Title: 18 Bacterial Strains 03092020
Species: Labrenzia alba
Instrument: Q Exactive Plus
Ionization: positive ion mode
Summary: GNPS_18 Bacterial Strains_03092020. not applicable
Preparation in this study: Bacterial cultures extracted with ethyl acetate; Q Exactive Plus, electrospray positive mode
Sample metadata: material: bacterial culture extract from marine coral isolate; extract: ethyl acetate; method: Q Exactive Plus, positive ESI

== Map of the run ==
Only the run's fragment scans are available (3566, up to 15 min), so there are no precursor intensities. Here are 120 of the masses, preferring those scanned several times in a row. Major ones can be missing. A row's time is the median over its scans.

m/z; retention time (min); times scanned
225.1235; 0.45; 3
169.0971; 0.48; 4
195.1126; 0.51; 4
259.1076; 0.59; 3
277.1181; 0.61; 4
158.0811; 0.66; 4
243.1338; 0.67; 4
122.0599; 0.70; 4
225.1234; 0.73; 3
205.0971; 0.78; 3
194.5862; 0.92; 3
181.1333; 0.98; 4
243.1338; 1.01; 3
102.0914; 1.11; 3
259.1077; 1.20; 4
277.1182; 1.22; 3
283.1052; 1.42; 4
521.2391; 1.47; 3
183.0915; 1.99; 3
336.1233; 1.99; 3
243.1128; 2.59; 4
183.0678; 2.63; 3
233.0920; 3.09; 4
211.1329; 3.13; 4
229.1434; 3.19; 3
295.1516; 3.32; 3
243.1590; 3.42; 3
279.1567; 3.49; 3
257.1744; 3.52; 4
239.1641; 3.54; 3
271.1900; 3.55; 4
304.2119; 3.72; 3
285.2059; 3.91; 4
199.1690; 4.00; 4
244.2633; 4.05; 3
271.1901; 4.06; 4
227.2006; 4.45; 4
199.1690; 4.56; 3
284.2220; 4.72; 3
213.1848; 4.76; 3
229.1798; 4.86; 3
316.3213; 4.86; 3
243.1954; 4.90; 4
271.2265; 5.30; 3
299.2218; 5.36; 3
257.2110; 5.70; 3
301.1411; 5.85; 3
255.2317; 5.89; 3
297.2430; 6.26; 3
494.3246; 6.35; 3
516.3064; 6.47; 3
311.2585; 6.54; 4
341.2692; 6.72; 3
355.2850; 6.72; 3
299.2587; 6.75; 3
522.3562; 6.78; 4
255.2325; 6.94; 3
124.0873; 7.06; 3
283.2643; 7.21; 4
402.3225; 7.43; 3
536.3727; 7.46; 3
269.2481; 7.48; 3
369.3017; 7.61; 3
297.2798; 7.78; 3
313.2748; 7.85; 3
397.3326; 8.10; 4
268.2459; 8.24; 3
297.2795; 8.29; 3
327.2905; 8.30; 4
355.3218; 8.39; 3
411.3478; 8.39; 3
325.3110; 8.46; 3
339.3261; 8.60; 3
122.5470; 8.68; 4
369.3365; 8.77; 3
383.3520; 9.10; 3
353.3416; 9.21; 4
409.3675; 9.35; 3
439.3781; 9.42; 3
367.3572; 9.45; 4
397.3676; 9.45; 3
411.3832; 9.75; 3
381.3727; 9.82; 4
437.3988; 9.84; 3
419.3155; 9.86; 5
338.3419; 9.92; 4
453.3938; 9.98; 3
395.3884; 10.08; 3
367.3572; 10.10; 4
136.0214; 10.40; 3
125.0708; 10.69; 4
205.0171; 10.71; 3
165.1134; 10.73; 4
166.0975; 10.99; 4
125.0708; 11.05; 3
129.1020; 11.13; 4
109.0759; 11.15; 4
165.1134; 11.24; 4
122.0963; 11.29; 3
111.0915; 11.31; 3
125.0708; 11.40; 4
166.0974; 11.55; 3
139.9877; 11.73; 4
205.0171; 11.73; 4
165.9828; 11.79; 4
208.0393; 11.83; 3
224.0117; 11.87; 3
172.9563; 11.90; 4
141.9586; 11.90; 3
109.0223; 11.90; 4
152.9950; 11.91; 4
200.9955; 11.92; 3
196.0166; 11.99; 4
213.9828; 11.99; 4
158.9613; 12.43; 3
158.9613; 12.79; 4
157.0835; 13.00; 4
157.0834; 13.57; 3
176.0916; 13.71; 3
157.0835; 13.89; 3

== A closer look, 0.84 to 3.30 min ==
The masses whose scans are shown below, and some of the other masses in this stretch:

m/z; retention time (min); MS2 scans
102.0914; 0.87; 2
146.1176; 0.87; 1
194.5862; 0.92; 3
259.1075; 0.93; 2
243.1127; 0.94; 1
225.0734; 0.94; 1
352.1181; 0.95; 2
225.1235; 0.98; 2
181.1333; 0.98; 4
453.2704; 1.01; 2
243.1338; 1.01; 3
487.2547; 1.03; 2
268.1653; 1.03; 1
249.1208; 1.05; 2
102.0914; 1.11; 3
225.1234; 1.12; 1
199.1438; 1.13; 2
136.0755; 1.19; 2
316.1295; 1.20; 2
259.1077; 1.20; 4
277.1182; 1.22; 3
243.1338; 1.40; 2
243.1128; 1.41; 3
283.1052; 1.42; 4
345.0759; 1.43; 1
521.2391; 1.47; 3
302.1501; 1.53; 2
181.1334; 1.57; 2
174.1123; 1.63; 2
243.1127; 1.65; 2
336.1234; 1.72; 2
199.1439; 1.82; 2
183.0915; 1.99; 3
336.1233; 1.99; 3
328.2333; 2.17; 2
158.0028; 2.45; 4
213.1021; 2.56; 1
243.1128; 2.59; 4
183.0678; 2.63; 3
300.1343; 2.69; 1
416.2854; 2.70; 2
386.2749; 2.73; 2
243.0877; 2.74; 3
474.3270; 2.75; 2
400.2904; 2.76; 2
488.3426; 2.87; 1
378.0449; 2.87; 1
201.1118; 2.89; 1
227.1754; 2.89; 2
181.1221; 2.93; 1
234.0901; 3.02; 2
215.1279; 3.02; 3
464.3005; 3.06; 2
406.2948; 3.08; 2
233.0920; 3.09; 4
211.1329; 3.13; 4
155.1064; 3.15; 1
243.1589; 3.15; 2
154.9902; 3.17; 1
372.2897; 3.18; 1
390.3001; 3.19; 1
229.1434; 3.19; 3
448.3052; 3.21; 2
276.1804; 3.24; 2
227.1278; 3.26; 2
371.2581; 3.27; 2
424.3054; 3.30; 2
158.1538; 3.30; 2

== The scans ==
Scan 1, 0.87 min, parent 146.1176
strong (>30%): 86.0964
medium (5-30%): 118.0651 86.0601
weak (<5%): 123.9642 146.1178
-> Assigned ions: 86.0964 C5H12N+, 86.0601 C4H8NO+. The ion is C7H16NO2+. (p = 1.00) Class: Carboxylic acids and derivatives.

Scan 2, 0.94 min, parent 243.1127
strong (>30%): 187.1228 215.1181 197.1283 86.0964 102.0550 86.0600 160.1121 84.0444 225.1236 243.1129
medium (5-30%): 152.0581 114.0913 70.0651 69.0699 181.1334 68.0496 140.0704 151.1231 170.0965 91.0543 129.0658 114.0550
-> Assigned ions: 215.1181 C13H15N2O+, 187.1228 C12H15N2+, 102.0550 C4H8NO2+. The ion is C14H15N2O2+. (p = 0.99).
Structure candidates, most likely first: 47% cyclo(6,7-en-Pro-Phe), O=C1NC(Cc2ccccc2)C(=O)N2CCC=C12 as [M+H]+; 8% cyclo(-L-Phe-D-6-Hyp), O=C1C(Cc2ccccc2)N=C(O)C2(O)CCCN12 as [M+H-H2O]+; 4% 3S-hydroxylcyclo(S-Pro-S-Phe), O=C1NC(Cc2ccccc2)C(=O)N2C(O)CCC12 as [M+H-H2O]+; 41% none of these

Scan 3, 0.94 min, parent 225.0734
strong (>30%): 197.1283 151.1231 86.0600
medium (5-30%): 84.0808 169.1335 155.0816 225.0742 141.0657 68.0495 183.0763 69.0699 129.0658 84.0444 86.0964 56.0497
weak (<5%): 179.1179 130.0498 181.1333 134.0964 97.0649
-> Small ions: 155.0816 C7H11N2O2+, 129.0658 C5H9N2O2+, 86.0600 C4H8NO+, 69.0699 C5H9+, 68.0495 C4H6N+.

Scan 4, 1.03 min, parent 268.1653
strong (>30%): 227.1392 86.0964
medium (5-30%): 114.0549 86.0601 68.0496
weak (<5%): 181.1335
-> The ion is C13H22N3O3+. This ion alone may not settle the call. (p = 0.95)

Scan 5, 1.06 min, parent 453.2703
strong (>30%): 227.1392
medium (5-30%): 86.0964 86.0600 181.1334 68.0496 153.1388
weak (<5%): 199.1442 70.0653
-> Assigned product ions: 227.1392 C11H19N2O3+, 181.1334 C10H17N2O+, 153.1388 C9H17N2+, 86.0964 C5H12N+, 86.0600 C4H8NO+, 68.0496 C4H6N+. The ion is C22H37N4O6+. (p = 1.00) Class: Carboxylic acids and derivatives.

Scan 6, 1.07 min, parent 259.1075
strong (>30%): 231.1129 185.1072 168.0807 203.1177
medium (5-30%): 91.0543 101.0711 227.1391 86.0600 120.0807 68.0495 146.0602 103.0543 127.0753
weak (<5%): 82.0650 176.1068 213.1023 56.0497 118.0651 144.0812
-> Peaks explained: 231.1129 C13H15N2O2+, 203.1177 C12H15N2O+, 185.1072 C12H13N2+, 168.0807 C12H10N+. The ion is C14H15N2O3+. (p = 0.99)

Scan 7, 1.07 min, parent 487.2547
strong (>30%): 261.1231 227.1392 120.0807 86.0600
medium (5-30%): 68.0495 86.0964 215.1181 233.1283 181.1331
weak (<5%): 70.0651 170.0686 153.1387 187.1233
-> The ion is C25H35N4O6+. (p = 0.94) Class: Carboxylic acids and derivatives.

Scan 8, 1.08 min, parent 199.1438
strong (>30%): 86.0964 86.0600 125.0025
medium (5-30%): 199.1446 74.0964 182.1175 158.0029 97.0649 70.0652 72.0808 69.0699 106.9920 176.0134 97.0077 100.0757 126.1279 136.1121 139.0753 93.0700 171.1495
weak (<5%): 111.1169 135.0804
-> The ion is C10H19N2O2+. This ion alone may not settle the call. (p = 0.93)

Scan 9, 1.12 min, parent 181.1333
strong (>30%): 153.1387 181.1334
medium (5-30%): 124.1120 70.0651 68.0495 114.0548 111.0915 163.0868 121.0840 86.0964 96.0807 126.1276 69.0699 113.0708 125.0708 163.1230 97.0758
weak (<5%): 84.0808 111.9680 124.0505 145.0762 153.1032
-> Assigned ions: 153.1387 C9H17N2+, 124.1120 C8H14N+, 111.0915 C6H11N2+, 86.0964 C5H12N+, 70.0651 C4H8N+, 68.0495 C4H6N+. Tentative composition C10H17N2O+. (p = 0.59)

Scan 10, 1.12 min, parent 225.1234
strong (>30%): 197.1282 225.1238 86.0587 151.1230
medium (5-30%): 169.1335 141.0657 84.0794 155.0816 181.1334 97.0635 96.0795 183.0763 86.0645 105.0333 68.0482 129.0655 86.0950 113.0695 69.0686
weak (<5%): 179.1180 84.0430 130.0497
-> Mass differences fit CO to 197.1282, CO2 to 181.1334, C2H2O3 to 151.1230. Fragments: 197.1282 C10H17N2O2+, 169.1335 C9H17N2O+, 151.1230 C9H15N2+, 141.0657 C6H9N2O2+. Ion C11H17N2O3+, likely [M+H]+ of C11H16N2O3; structure open. (p = 0.77). Class: Carboxylic acids and derivatives.
Structure candidates for C11H16N2O3 [M+H]+, most likely first: 16% CC(C)C=C1NC(=O)C2CC(O)CN2C1=O (in silico); 84% none of these

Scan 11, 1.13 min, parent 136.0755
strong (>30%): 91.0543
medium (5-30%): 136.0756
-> The ion is C8H10NO+. (p = 1.00)

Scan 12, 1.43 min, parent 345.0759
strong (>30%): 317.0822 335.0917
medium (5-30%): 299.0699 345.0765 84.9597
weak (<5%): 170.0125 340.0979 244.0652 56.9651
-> Mass differences fit CO to 317.0822, CH2O2 to 299.0699. Assigned product ions: 317.0822 C20H13O4+, 299.0699 C20H11O3+. Tentative composition C21H13O5+. (p = 0.72)

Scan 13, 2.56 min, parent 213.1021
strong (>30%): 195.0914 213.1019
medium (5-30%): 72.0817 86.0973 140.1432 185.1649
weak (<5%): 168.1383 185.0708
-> Mass differences fit H2O to 195.0914. Tentative composition C13H13N2O+. This ion alone may not settle the call. (p = 0.77)

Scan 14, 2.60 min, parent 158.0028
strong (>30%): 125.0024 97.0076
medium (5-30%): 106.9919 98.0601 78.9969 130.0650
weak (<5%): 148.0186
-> Not annotated.

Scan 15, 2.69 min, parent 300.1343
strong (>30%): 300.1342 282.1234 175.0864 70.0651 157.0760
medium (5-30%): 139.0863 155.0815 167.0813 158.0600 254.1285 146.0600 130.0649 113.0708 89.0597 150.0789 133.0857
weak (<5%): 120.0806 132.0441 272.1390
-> Mass differences fit H2O to 282.1234, CH2O2 to 254.1285. Peaks explained: 282.1234 C16H16N3O2+, 175.0864 C10H11N2O+, 157.0760 C10H9N2+, 155.0815 C7H11N2O2+, 139.0863 C7H11N2O+, 70.0651 C4H8N+. [M+H]+ of C16H17N3O3; a weak lead is O=C1C2CC3(O)c4ccccc4NC3N2C(=O)C2CCCN12 or something close to it. (p = 0.53) Class: Indoles and derivatives.

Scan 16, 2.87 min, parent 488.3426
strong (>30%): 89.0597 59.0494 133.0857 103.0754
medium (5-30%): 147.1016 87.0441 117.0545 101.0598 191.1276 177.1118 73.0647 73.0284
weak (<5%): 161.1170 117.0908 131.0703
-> Fragment formulas: 89.0597 C4H9O2+, 59.0494 C3H7O+. Ion C22H50NO10+, likely [M+NH4]+ of C22H46O10; structure open. (p = 0.98). Class: Organooxygen compounds.
Structure candidates for C22H46O10 [M+NH4]+, most likely first: 28% CCCOCCOCCOCCOCCOCCOCCOCCOCCOCCOC; 11% COCCOCCOCCOCCOCCOCCOCCOCCOCCOC(C)C; 61% none of these

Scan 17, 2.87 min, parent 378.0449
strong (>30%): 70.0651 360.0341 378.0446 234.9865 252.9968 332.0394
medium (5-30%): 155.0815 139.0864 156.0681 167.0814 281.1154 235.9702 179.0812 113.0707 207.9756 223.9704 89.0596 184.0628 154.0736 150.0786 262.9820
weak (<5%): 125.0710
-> Ion C16H17BrN3O3+, likely [M+H]+ of C16H16BrN3O3; structure open. (p = 0.99).
Structure candidates for C16H16BrN3O3 [M+H]+, most likely first: 14% O=C1C2CC3(O)c4cc(Br)ccc4NC3N2C(=O)C2CCCN12 (in silico); 8% O=C1C2CC3(O)c4ccc(Br)cc4NC3N2C(=O)C2CCCN12 (in silico); 78% none of these

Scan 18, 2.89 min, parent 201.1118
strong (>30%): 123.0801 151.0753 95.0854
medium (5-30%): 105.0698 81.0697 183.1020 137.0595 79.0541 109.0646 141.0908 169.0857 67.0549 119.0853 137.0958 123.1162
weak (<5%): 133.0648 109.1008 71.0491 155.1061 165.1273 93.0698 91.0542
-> Fragments: 151.0753 C9H11O2+, 123.0801 C8H11O+. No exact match. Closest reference: Cantharidin, CC12C(=O)OC(=O)C1(C)C1CCC2O1 ([M+H]+ 197.0808), shifted by +4.0313 (+H4). Ion C10H17O4+, neutral C10H16O4. The link is tentative.

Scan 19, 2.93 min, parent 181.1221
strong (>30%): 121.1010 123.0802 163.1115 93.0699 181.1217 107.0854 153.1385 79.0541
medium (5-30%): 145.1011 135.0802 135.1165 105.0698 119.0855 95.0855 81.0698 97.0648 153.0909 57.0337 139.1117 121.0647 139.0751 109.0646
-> Mass differences fit H2O to 163.1115, 2 H2O to 145.1011, C2H6O to 135.0802, C2H4O2 to 121.1010. Small ions: 135.1165 C10H15+, 121.1010 C9H13+, 107.0854 C8H11+, 93.0699 C7H9+, 79.0541 C6H7+.

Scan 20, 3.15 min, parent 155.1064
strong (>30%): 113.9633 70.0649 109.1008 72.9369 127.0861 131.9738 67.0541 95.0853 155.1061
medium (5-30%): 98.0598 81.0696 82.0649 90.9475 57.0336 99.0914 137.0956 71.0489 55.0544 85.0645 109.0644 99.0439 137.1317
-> Mass differences fit H2O to 137.0956, CH2O2 to 109.1008, C2H6O to 109.0644, C2H4O2 to 95.0853. Small ions: 109.1008 C8H13+, 95.0853 C7H11+, 82.0649 C5H8N+, 81.0696 C6H9+, 67.0541 C5H7+.

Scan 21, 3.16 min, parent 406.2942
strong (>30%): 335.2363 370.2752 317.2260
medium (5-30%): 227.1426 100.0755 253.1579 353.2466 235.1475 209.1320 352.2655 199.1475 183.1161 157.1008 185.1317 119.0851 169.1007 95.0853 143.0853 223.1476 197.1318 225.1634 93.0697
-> Fragments: 370.2752 C24H36NO2+, 335.2363 C24H31O+, 317.2260 C24H29+, 100.0755 C5H10NO+. Ion C24H40NO4+, likely [M+H]+ of C24H39NO4; structure open. (p = 0.84). Class: Steroids and steroid derivatives.
Structure candidates for C24H39NO4 [M+H]+, most likely first: 15% CC(CCC(N)=O)C1CCC2C3C(=O)CC4CC(O)CCC4(C)C3CC(O)C12C (in silico); 85% none of these

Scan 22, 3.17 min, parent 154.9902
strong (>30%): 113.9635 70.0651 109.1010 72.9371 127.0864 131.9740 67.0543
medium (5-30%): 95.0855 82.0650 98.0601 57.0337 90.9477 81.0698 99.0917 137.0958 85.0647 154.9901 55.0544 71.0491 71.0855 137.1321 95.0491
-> Likely iron adduct ion: FeC4H7N2O+. (p = 0.95)

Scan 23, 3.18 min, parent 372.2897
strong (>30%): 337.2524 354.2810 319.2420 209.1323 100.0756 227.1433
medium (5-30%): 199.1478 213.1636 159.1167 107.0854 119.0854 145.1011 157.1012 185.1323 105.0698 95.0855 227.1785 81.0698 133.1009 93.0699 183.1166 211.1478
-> Mass differences fit H2O + NH3 to 337.2524. Assigned ions: 337.2524 C24H33O+, 319.2420 C24H31+, 227.1433 C16H19O+, 100.0756 C5H10NO+. [M+H-2H2O]+ of C24H41NO4; a weak lead is CC(CCC(N)=O)C1CCC2C3C(O)CC4CC(O)CCC4(C)C3CC(O)C12C or something close to it. (p = 0.52). Class: Steroids and steroid derivatives.
Structure candidates for C24H41NO4 [M+H-2H2O]+, most likely first: 38% CC(CCC(N)=O)C1CCC2C3C(O)CC4CC(O)CCC4(C)C3CC(O)C12C; 62% none of these

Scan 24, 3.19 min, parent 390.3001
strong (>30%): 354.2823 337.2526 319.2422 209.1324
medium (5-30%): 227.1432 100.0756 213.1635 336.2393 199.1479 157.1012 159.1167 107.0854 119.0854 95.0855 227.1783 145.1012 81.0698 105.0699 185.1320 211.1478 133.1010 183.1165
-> Comes out with scan 23, and together they fit one molecule, C24H41NO4, as [M+H-2H2O]+ there and [M+H-H2O]+ here. So this ion is probably C24H40NO3+.

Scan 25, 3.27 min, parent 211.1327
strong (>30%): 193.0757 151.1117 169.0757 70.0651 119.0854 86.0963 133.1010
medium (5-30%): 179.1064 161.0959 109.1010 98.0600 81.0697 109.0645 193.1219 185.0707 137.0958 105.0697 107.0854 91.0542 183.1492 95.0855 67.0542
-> Mass differences fit H2O to 193.1219, CH4O to 179.1064, C2H4O2 to 151.1117. Small ions: 151.1117 C10H15O+, 133.1010 C10H13+, 119.0854 C9H11+, 109.1010 C8H13+, 86.0963 C5H12N+. Possible markers: 86.0963 (leucine or isoleucine immonium).

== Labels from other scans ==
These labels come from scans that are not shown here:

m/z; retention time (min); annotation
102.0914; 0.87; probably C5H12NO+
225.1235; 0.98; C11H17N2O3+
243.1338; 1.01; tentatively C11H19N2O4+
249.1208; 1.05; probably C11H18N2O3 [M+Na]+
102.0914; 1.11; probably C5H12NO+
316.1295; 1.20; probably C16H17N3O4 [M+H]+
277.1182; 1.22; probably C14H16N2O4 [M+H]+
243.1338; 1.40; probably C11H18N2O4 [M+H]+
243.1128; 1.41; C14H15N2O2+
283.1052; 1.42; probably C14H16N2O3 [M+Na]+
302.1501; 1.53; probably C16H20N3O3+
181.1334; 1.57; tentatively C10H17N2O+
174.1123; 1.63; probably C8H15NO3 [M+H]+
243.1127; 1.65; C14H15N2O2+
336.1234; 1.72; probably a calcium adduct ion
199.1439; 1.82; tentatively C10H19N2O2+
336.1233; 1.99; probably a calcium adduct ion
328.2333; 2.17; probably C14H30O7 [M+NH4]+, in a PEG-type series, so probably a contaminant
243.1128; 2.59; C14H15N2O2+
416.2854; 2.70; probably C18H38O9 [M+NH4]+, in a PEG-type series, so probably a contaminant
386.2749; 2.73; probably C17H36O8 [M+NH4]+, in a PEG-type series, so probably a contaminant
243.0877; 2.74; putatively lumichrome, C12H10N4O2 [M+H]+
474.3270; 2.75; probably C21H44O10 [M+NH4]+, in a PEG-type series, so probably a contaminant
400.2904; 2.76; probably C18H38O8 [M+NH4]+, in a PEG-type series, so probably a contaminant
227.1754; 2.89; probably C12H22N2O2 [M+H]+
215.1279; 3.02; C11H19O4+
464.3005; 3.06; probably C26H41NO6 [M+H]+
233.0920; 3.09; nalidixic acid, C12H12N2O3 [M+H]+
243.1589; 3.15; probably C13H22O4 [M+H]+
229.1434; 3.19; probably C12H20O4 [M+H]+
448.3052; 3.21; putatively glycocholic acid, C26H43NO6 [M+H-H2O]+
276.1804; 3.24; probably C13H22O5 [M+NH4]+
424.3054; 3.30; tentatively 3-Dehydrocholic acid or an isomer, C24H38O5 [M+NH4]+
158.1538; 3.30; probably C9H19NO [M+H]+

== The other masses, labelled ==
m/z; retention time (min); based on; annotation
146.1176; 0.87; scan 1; C7H16NO2+
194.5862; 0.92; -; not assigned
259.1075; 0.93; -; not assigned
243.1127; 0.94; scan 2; C14H15N2O2+
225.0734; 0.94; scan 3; not assigned
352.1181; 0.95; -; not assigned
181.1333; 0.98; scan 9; tentatively C10H17N2O+
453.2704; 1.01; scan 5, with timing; probably [2M+H]+ of the molecule that gives 249.1208 (C11H18N2O3)
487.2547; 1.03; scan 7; C25H35N4O6+
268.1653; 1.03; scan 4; probably C13H22N3O3+
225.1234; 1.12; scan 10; probably C11H16N2O3 [M+H]+
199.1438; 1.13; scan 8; probably C10H19N2O2+
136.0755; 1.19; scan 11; C8H10NO+
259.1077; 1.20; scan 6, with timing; probably [M+H-H2O]+ of the molecule that gives 277.1182 (C14H16N2O4)
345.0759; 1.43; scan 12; tentatively C21H13O5+
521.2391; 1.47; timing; probably [2M+H]+ of the molecule that gives 283.1052 (C14H16N2O3)
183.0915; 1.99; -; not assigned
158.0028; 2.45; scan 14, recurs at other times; not assigned (perhaps background, or a peak's tail)
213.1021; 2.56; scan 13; tentatively C13H13N2O+
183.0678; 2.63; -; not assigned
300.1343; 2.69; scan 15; tentatively O=C1C2CC3(O)c4ccccc4NC3N2C(=O)C2CCCN12 or an isomer, C16H17N3O3 [M+H]+
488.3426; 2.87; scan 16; probably C22H46O10 [M+NH4]+, in a PEG-type series, so probably a contaminant
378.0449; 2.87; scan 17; probably C16H16BrN3O3 [M+H]+
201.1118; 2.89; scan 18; probably C10H16O4 [M+H]+
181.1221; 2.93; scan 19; not assigned
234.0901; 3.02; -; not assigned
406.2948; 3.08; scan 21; probably C24H39NO4 [M+H]+
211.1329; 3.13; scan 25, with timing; probably [M+H-H2O]+ of the molecule that gives 229.1434 (C12H20O4)
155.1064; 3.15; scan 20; not assigned
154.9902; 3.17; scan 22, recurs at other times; probably an iron adduct ion (perhaps background, or a peak's tail)
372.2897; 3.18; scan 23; tentatively CC(CCC(N)=O)C1CCC2C3C(O)CC4CC(O)CCC4(C)C3CC(O)C12C or an isomer, C24H41NO4 [M+H-2H2O]+
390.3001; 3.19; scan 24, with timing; probably [M+H-H2O]+ of the molecule that gives 372.2897 (C24H41NO4)
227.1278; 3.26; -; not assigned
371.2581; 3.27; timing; probably [M+H-2H2O]+ of the molecule that gives 424.3054 (tentatively 3-Dehydrocholic acid or an isomer)

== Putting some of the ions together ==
- At 1.05 min, 2 masses probably come from one molecule, C11H18N2O3: 249.1208 [M+Na]+ and 453.2704 [2M+H]+.
- At 1.22 min, 2 masses probably come from one molecule, C14H16N2O4: 277.1182 [M+H]+ and 259.1077 [M+H-H2O]+.
- At 1.42 min, 2 masses probably come from one molecule, C14H16N2O3: 283.1052 [M+Na]+ and 521.2391 [2M+H]+.
- At 3.18 min, 2 masses probably come from one molecule, tentatively CC(CCC(N)=O)C1CCC2C3C(O)CC4CC(O)CCC4(C)C3CC(O)C12C or an isomer (C24H41NO4): 372.2897 [M+H-2H2O]+ and 390.3001 [M+H-H2O]+.
- At 3.19 min, 2 masses probably come from one molecule, C12H20O4: 229.1434 [M+H]+ and 211.1329 [M+H-H2O]+.
- At 3.30 min, 2 masses probably come from one molecule, tentatively 3-Dehydrocholic acid or an isomer (C24H38O5): 424.3054 [M+NH4]+ and 371.2581 [M+H-2H2O]+.